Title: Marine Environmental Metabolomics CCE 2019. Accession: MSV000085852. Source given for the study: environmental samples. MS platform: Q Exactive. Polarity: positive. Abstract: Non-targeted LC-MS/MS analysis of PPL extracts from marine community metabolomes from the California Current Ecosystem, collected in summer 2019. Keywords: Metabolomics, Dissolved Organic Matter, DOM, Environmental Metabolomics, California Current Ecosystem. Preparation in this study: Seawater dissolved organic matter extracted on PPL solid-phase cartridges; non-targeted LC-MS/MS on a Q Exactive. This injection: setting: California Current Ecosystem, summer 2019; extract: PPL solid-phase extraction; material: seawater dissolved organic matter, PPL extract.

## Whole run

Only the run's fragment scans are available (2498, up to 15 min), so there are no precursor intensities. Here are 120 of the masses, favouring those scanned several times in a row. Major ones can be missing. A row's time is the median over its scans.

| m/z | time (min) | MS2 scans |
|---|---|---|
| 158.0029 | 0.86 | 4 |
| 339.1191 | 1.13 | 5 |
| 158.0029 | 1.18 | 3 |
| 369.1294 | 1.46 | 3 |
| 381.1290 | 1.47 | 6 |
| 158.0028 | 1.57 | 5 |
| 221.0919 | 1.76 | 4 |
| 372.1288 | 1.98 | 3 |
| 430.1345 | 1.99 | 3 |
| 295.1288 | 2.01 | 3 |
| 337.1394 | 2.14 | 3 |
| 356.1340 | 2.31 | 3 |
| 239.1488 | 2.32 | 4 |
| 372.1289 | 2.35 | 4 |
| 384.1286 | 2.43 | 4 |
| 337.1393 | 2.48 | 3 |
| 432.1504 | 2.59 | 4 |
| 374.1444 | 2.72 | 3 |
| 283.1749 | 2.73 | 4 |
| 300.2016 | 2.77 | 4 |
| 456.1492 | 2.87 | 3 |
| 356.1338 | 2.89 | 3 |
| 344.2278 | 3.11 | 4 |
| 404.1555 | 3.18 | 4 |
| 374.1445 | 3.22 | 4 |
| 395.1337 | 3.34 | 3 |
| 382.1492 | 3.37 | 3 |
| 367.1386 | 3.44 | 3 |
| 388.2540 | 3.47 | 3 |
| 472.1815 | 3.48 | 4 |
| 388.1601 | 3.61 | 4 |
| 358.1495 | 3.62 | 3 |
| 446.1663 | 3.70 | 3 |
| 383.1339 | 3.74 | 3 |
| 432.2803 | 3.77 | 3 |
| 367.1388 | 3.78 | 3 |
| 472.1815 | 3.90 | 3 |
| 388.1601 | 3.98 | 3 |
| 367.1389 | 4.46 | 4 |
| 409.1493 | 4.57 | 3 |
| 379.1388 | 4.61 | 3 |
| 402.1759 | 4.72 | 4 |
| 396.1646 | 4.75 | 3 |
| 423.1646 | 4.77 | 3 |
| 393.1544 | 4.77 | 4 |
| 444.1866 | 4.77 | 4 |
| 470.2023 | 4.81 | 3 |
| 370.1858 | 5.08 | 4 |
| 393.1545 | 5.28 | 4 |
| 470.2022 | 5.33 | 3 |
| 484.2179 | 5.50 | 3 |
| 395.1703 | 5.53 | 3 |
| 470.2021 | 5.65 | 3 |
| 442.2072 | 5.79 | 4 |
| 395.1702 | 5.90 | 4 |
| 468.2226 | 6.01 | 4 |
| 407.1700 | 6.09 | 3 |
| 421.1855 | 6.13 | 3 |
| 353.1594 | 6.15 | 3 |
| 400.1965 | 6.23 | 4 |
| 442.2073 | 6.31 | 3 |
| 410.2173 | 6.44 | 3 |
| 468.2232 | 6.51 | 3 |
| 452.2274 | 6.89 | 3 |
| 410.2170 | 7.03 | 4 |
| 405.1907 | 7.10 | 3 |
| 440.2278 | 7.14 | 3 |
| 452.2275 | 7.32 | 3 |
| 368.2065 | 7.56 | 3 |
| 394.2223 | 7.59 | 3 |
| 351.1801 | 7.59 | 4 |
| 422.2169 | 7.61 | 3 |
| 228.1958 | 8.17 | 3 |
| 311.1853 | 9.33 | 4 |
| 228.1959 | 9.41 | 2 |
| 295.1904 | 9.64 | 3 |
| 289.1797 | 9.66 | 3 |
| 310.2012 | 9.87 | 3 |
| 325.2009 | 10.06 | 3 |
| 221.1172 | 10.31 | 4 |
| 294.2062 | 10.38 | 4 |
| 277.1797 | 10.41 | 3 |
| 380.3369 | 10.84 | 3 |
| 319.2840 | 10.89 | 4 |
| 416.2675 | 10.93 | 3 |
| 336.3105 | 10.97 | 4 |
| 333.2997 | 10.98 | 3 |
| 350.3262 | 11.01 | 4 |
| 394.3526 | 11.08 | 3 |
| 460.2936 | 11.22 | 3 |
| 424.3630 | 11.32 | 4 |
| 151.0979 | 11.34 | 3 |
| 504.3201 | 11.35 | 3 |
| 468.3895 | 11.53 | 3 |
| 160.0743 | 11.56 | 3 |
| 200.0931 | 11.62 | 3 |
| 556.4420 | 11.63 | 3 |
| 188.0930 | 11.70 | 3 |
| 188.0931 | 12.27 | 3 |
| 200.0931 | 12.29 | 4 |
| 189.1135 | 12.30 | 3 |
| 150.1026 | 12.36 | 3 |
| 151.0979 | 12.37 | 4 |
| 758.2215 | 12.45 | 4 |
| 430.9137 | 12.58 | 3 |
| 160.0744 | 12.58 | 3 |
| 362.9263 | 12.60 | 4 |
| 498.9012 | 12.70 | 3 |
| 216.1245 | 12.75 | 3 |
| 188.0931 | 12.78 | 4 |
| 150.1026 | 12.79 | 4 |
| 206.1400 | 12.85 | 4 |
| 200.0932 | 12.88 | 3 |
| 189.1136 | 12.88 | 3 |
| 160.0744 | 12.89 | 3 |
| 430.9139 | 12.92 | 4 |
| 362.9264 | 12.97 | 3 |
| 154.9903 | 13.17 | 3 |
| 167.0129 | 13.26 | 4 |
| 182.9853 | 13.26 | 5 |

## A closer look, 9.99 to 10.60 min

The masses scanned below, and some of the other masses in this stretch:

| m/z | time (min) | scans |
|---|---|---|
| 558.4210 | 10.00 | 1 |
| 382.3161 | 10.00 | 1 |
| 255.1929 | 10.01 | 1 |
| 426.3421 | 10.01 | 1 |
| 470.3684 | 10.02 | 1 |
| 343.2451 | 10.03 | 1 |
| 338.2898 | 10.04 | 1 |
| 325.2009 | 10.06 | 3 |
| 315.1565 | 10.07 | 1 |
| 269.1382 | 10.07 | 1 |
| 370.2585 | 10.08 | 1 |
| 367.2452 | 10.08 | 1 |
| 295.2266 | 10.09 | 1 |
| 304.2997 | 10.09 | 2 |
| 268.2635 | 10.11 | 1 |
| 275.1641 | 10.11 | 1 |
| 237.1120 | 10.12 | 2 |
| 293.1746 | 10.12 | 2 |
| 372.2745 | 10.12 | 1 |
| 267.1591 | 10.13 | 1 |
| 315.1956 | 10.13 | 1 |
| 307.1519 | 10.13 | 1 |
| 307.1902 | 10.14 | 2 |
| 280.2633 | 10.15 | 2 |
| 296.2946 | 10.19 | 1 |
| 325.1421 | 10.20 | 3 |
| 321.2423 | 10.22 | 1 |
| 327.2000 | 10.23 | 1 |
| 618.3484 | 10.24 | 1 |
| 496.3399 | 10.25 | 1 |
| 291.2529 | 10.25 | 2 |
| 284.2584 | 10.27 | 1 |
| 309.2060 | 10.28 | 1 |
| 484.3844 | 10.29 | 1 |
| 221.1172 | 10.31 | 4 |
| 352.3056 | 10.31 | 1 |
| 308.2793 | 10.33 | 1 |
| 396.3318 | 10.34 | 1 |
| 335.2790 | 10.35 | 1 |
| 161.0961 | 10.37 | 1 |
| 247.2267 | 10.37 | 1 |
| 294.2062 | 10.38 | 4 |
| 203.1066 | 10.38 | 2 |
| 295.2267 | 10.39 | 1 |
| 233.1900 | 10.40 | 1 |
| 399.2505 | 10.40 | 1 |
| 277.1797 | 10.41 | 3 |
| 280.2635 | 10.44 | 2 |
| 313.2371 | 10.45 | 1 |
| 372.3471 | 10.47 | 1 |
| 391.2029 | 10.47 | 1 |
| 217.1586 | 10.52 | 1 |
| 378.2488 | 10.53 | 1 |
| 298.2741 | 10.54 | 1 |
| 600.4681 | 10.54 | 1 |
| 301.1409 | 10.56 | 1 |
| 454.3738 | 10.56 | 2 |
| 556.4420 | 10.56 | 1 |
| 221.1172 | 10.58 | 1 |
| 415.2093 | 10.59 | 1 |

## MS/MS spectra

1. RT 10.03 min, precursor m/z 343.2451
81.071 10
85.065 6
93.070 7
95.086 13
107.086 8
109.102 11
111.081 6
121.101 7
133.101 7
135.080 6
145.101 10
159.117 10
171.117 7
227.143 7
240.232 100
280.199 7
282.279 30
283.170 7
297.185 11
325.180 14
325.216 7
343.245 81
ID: Ion formula C17H36NaO5+; adduct and structure open. This ion alone may not settle the call.

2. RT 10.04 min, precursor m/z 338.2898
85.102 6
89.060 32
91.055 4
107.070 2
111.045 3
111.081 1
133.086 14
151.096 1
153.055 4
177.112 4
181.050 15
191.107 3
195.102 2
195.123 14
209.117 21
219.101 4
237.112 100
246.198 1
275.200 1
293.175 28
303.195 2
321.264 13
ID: Assigned product ions: 321.264 C17H37O5+, 195.123 C8H19O5+, 85.102 C6H13+. Likely formula C17H36O5 ([M+NH4]+, ion C17H40NO5+). Much of the strong signal is not assigned to this ion.

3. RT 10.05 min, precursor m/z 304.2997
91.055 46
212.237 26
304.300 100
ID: Assigned ions: 212.237 C14H30N+, 91.055 C7H7+. Benzododecinium, CCCCCCCCCCCC[N+](C)(C)Cc1ccccc1 or a close isomer (C21H38N, [M]+). (p = 0.97) Class: Benzene and substituted derivatives.

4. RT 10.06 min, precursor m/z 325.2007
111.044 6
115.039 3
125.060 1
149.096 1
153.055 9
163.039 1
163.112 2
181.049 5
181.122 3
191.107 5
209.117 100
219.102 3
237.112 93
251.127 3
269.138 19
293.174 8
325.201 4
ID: Likely formula C18H28O5 ([M+H]+, ion C18H29O5+). (p = 0.84)

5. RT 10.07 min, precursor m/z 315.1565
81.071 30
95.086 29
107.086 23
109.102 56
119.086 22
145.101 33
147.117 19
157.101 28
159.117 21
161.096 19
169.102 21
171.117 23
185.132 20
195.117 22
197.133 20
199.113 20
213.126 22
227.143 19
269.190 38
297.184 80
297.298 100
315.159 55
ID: Fragment formulas: 145.101 C11H13+, 109.102 C8H13+, 95.086 C7H11+, 81.071 C6H9+. Ion formula probably C17H24NaO4+. (p = 0.53)

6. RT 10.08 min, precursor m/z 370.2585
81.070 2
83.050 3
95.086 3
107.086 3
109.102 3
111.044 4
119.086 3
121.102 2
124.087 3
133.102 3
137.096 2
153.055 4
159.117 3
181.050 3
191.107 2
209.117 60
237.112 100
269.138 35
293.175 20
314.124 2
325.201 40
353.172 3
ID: Fragments: 325.201 C18H29O5+, 209.117 C12H17O3+, 153.055 C8H9O3+. Ion formula probably C20H36NO5+.

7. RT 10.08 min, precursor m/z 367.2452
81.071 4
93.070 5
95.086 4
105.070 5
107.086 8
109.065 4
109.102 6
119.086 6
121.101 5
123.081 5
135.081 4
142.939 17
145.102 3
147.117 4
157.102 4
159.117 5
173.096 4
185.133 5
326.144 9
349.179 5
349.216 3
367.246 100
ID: Ion formula C19H36NaO5+; adduct and structure open. This ion alone may not settle the call. (p = 0.95)

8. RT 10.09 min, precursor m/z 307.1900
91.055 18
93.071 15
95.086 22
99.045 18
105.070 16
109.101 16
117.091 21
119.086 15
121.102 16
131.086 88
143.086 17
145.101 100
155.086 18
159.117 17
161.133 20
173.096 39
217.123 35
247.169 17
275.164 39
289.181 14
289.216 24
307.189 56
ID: Neutral losses: H2O to 289.181, CH4O to 275.164, C2H4O2 to 247.169, C6H10O4 to 161.133. Low-mass fragments fit 161.133 C12H17+, 145.101 C11H13+, 131.086 C10H11+, 117.091 C6H13O2+, 95.086 C7H11+.

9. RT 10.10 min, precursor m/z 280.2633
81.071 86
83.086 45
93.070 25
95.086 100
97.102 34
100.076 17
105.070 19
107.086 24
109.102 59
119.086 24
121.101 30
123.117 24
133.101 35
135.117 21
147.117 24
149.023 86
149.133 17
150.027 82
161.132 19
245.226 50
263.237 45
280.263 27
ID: Assigned ions: 109.102 C8H13+, 95.086 C7H11+, 81.071 C6H9+. A weak lead: FA 18:2 amide, C18H33NO, [M+H]+. (p = 0.60)

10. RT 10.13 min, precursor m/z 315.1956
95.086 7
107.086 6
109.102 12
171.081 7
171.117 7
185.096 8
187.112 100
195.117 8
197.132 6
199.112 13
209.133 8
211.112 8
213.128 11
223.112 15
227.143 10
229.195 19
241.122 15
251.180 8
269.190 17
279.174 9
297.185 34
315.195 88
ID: Fragment formulas: 241.122 C16H17O2+, 229.195 C17H25+, 199.112 C14H15O+, 187.112 C13H15O+. [M+H]+ of C20H26O3; a weak lead is CC(C)c1ccc2c(c1)C(=O)CC1C(C)(C(=O)O)CCCC21C or something close to it. (p = 0.56). Class: Prenol lipids.
Possible structures for C20H26O3 [M+H]+ (probability): CC(C)c1ccc2c(c1)C(=O)CC1C(C)(C(=O)O)CCCC21C: 15% | none of these: 85%

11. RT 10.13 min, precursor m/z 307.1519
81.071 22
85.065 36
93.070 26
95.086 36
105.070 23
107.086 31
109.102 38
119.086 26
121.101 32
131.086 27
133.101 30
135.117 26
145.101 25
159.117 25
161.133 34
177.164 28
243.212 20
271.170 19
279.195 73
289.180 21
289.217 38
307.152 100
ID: Likely formula C15H24O5 ([M+Na]+, ion C15H24NaO5+). (p = 0.93)

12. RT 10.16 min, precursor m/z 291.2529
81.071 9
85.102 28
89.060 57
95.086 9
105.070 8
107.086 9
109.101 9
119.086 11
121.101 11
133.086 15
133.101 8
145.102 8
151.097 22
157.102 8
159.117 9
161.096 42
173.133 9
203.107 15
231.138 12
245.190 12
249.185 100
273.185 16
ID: Fragment formulas: 151.097 C6H15O4+, 121.101 C9H13+, 119.086 C9H11+, 85.102 C6H13+. Likely formula C16H34O4 ([M+H]+, ion C16H35O4+).

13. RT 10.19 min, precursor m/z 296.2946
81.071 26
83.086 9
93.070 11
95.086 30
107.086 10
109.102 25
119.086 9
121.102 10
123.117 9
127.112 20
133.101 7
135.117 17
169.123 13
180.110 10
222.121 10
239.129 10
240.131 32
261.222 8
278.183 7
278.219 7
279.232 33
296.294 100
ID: Ion formula probably C19H38NO+. This scan alone may not settle the call. (p = 0.69)

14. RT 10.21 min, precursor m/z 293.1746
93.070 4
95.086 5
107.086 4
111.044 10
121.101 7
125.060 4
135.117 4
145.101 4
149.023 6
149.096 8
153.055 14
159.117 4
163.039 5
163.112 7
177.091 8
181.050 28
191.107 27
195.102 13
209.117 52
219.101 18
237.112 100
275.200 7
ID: Peaks explained: 237.112 C13H17O4+, 219.101 C13H15O3+, 209.117 C12H17O3+, 191.107 C12H15O2+, 181.050 C9H9O4+, 153.055 C8H9O3+. Likely formula C17H24O4 ([M+H]+, ion C17H25O4+). (p = 0.81)

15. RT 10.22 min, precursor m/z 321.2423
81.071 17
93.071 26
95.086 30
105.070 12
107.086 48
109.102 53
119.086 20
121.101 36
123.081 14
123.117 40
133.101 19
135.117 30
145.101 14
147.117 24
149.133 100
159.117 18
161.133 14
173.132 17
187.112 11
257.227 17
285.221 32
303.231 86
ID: Fragment formulas: 149.133 C11H17+, 135.117 C10H15+, 123.117 C9H15+, 121.101 C9H13+, 109.102 C8H13+, 107.086 C8H11+. Likely formula C20H32O3 ([M+H]+, ion C20H33O3+). (p = 0.83) Class: Prenol lipids.

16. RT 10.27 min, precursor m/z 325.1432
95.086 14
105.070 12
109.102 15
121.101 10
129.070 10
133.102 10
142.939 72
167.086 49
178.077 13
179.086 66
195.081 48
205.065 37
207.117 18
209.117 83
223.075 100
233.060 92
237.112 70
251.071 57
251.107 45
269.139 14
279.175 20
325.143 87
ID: Likely formula C20H20O4 ([M+H]+, ion C20H21O4+). (p = 0.74)

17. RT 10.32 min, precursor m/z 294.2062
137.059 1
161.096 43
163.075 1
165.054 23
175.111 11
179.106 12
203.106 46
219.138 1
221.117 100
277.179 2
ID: Ion formula C17H28NO3+; adduct and structure open. This scan alone may not settle the call.

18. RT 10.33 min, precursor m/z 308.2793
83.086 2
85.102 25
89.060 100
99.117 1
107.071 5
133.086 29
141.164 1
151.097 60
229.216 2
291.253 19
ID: Appears at about the same time as scan 12, and together they fit one molecule, C16H34O4, as [M+H]+ there and [M+NH4]+ here. Fragments: 151.097 C6H15O4+, 85.102 C6H13+. [M+NH4]+ of C16H34O4; a weak lead is 2-[2-(2-decoxyethoxy)ethoxy]ethanol, CCCCCCCCCCOCCOCCOCCO or something close to it. (p = 0.56) Class: Organooxygen compounds.

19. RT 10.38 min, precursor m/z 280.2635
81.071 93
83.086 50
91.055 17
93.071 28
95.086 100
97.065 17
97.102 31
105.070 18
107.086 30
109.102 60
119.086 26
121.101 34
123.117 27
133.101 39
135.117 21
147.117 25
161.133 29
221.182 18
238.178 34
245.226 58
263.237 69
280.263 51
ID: Assigned ions: 263.237 C18H31O+, 109.102 C8H13+, 95.086 C7H11+, 81.071 C6H9+. Likely the lipid FA 18:2 amide (C18H33NO, [M+H]+). (p = 0.78)

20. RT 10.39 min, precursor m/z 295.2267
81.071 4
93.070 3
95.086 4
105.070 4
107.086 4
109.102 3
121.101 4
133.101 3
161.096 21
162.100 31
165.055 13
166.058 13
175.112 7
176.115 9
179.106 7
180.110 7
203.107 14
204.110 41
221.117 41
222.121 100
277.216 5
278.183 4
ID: Peaks explained: 277.216 C18H29O2+, 179.106 C11H15O2+, 161.096 C11H13O+, 95.086 C7H11+. Likely formula C18H30O3 ([M+H]+, ion C18H31O3+). Much of the strong signal is not assigned to this ion.

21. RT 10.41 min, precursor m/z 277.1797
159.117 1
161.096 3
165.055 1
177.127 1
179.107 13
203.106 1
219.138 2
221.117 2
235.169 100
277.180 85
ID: Likely formula C17H24O3 ([M+H]+, ion C17H25O3+). (p = 0.74).
Possible structures for C17H24O3 [M+H]+ (probability): (3,6-ditert-butyl-2-formylphenyl) acetate, CC(=O)Oc1c(C(C)(C)C)ccc(C(C)(C)C)c1C=O: 9% | (2,6-ditert-butyl-4-formylphenyl) acetate, CC(=O)Oc1c(C(C)(C)C)cc(C=O)cc1C(C)(C)C: 4% | CC(=O)OC=C1C=C(C(C)(C)C)C(=O)C(C(C)(C)C)=C1: 3% | none of these: 84%

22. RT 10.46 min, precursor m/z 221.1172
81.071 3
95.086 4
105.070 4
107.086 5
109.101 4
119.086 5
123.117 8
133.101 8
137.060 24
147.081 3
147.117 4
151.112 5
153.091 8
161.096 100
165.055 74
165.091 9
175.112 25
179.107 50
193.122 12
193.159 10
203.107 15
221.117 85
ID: Fragments: 203.107 C13H15O2+, 179.107 C11H15O2+, 175.112 C12H15O+, 165.055 C9H9O3+, 161.096 C11H13O+, 137.060 C8H9O2+. Likely formula C13H16O3 ([M+H]+, ion C13H17O3+). (p = 0.80).
Possible structures for C13H16O3 [M+H]+ (probability): CC(=O)C=CC12OC1(C)C=CC(=O)C2(C)C: 15% | 7-tert-butyl-1-oxaspiro[4.5]deca-6,9-diene-2,8-dione, CC(C)(C)C1=CC2(C=CC1=O)CCC(=O)O2: 5% | none of these: 80%

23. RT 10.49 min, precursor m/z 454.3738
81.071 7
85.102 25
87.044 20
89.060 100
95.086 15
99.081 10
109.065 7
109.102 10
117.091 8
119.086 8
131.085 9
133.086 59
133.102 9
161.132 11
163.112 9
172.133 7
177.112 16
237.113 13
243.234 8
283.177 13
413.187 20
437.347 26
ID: Peaks explained: 177.112 C8H17O4+, 133.086 C6H13O3+, 95.086 C7H11+, 89.060 C4H9O2+, 87.044 C4H7O2+, 85.102 C6H13+. [M+NH4]+ of C23H48O7; a weak lead is CCCCCCCCCCCOCCOCCOCCOCCOCCOCCO or something close to it. (p = 0.61)

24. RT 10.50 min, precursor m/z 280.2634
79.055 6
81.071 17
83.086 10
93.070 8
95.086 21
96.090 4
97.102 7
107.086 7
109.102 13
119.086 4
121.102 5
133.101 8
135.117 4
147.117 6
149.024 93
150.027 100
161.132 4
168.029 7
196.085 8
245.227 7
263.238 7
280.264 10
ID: Fragment formulas: 133.101 C10H13+, 109.102 C8H13+, 95.086 C7H11+, 93.070 C7H9+, 83.086 C6H11+, 81.071 C6H9+. Ion formula probably C18H34NO+. Much of the strong signal is not assigned to this ion.

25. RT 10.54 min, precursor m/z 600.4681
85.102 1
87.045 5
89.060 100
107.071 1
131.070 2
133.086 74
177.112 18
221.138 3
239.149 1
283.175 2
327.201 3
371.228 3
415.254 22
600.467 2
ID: Fragment formulas: 177.112 C8H17O4+, 133.086 C6H13O3+, 89.060 C4H9O2+, 87.045 C4H7O2+. [M+NH4]+ of C30H62O10; probably Polidocanol, CCCCCCCCCCCCOCCOCCOCCOCCOCCOCCOCCOCCOCCO or a near isomer. (p = 0.86) Class: Organooxygen compounds.

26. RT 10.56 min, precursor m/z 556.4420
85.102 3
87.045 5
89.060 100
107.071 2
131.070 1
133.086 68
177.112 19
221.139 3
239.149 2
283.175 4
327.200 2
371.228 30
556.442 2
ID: Fragments: 371.228 C16H35O9+, 133.086 C6H13O3+, 89.060 C4H9O2+. [M+NH4]+ of C28H58O9; probably Octaethylene glycol monododecyl ether, CCCCCCCCCCCCOCCOCCOCCOCCOCCOCCOCCOCCO or a near isomer. (p = 0.75) Class: Organooxygen compounds.

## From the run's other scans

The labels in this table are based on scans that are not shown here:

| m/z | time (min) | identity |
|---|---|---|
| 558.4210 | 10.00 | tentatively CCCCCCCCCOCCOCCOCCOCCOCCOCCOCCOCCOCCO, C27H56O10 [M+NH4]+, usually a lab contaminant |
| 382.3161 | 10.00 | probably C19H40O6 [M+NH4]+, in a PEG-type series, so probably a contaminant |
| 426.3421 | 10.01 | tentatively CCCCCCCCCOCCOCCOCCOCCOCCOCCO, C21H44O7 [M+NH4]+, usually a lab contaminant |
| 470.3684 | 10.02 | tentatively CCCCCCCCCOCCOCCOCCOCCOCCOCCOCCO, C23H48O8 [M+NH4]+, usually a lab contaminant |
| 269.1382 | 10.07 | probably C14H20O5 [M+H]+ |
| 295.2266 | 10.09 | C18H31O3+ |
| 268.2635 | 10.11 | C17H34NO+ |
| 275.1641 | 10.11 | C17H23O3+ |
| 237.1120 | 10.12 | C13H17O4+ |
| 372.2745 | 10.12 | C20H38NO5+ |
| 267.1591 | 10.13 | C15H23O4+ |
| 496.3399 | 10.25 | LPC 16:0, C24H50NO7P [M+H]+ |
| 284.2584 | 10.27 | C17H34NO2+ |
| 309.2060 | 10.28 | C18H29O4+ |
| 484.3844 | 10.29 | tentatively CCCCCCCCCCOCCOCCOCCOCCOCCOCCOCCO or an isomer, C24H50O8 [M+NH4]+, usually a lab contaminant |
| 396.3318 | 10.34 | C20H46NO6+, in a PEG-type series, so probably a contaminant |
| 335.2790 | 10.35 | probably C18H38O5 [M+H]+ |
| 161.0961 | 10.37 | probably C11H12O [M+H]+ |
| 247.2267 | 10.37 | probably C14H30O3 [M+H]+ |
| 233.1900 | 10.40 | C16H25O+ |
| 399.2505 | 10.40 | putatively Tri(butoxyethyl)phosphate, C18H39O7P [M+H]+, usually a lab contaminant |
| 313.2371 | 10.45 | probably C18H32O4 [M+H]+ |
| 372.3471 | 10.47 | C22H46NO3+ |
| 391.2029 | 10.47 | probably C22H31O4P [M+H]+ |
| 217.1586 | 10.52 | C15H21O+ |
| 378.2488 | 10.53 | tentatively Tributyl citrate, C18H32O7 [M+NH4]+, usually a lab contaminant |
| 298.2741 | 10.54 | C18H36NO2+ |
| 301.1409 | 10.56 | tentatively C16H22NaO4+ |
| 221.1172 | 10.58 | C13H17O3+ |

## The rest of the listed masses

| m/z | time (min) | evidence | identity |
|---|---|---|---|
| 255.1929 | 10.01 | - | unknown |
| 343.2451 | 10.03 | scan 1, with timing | probably [M+Na]+ of the molecule that gives 338.2898 (C17H36O5), in a PEG-type series, so probably a contaminant |
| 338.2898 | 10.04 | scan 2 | probably C17H36O5 [M+NH4]+ (the spectrum may be mixed), in a PEG-type series, so probably a contaminant |
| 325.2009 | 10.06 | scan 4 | probably C18H28O5 [M+H]+ |
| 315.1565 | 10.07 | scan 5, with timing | probably [M+Na]+ of the molecule that gives 293.1746 (C17H24O4) |
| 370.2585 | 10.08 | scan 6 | tentatively C20H36NO5+ |
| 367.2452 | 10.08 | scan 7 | probably C19H36NaO5+ |
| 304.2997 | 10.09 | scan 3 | Benzododecinium or an isomer, C21H38N [M]+, usually a lab contaminant |
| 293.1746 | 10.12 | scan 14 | probably C17H24O4 [M+H]+ |
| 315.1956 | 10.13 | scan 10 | tentatively CC(C)c1ccc2c(c1)C(=O)CC1C(C)(C(=O)O)CCCC21C or an isomer, C20H26O3 [M+H]+ |
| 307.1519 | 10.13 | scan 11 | probably C15H24O5 [M+Na]+ |
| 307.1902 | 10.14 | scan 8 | unknown |
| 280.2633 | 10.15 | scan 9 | tentatively FA 18:2 amide, C18H33NO [M+H]+ |
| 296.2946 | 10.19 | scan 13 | tentatively C19H38NO+ |
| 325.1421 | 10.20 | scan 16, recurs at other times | probably C20H20O4 [M+H]+ (perhaps background, or a peak's tail) |
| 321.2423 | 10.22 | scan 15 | probably C20H32O3 [M+H]+ |
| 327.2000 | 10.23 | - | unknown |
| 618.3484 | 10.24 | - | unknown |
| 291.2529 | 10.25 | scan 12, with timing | probably [M+H]+ of the molecule that gives 308.2793 (tentatively 2-[2-(2-decoxyethoxy)ethoxy]ethanol or an isomer), usually a lab contaminant |
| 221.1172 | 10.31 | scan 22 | probably C13H16O3 [M+H]+ |
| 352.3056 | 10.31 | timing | probably [M+NH4]+ of the molecule that gives 335.2790 (C18H38O5) |
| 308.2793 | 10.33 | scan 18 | tentatively 2-[2-(2-decoxyethoxy)ethoxy]ethanol or an isomer, C16H34O4 [M+NH4]+, usually a lab contaminant |
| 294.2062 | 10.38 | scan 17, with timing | probably [M+NH4]+ of the molecule that gives 277.1797 (C17H24O3) |
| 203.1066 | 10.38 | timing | probably [M+H-H2O]+ of the molecule that gives 221.1172 (C13H16O3) |
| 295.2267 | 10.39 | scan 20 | probably C18H30O3 [M+H]+ (the spectrum may be mixed) |
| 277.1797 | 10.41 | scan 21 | probably C17H24O3 [M+H]+ |
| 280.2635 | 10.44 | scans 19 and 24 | likely FA 18:2 amide, C18H33NO [M+H]+ |
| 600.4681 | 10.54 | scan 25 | likely Polidocanol or an isomer, C30H62O10 [M+NH4]+, usually a lab contaminant |
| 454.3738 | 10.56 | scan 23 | tentatively CCCCCCCCCCCOCCOCCOCCOCCOCCOCCO or an isomer, C23H48O7 [M+NH4]+, usually a lab contaminant |
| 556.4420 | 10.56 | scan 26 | likely Octaethylene glycol monododecyl ether or an isomer, C28H58O9 [M+NH4]+, usually a lab contaminant |
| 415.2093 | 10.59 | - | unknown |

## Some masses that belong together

- At 10.04 min, 2 masses probably come from one molecule, C17H36O5, in a PEG-type series, so probably a contaminant: 338.2898 [M+NH4]+ and 343.2451 [M+Na]+.
- At 10.12 min, 2 masses probably come from one molecule, C17H24O4: 293.1746 [M+H]+ and 315.1565 [M+Na]+.
- At 10.31 min, 2 masses probably come from one molecule, C13H16O3: 221.1172 [M+H]+ and 203.1066 [M+H-H2O]+.
- At 10.33 min, 2 masses probably come from one molecule, tentatively 2-[2-(2-decoxyethoxy)ethoxy]ethanol or an isomer (C16H34O4), usually a lab contaminant: 308.2793 [M+NH4]+ and 291.2529 [M+H]+.
- At 10.35 min, 2 masses probably come from one molecule, C18H38O5: 335.2790 [M+H]+ and 352.3056 [M+NH4]+.
- At 10.41 min, 2 masses probably come from one molecule, C17H24O3: 277.1797 [M+H]+ and 294.2062 [M+NH4]+.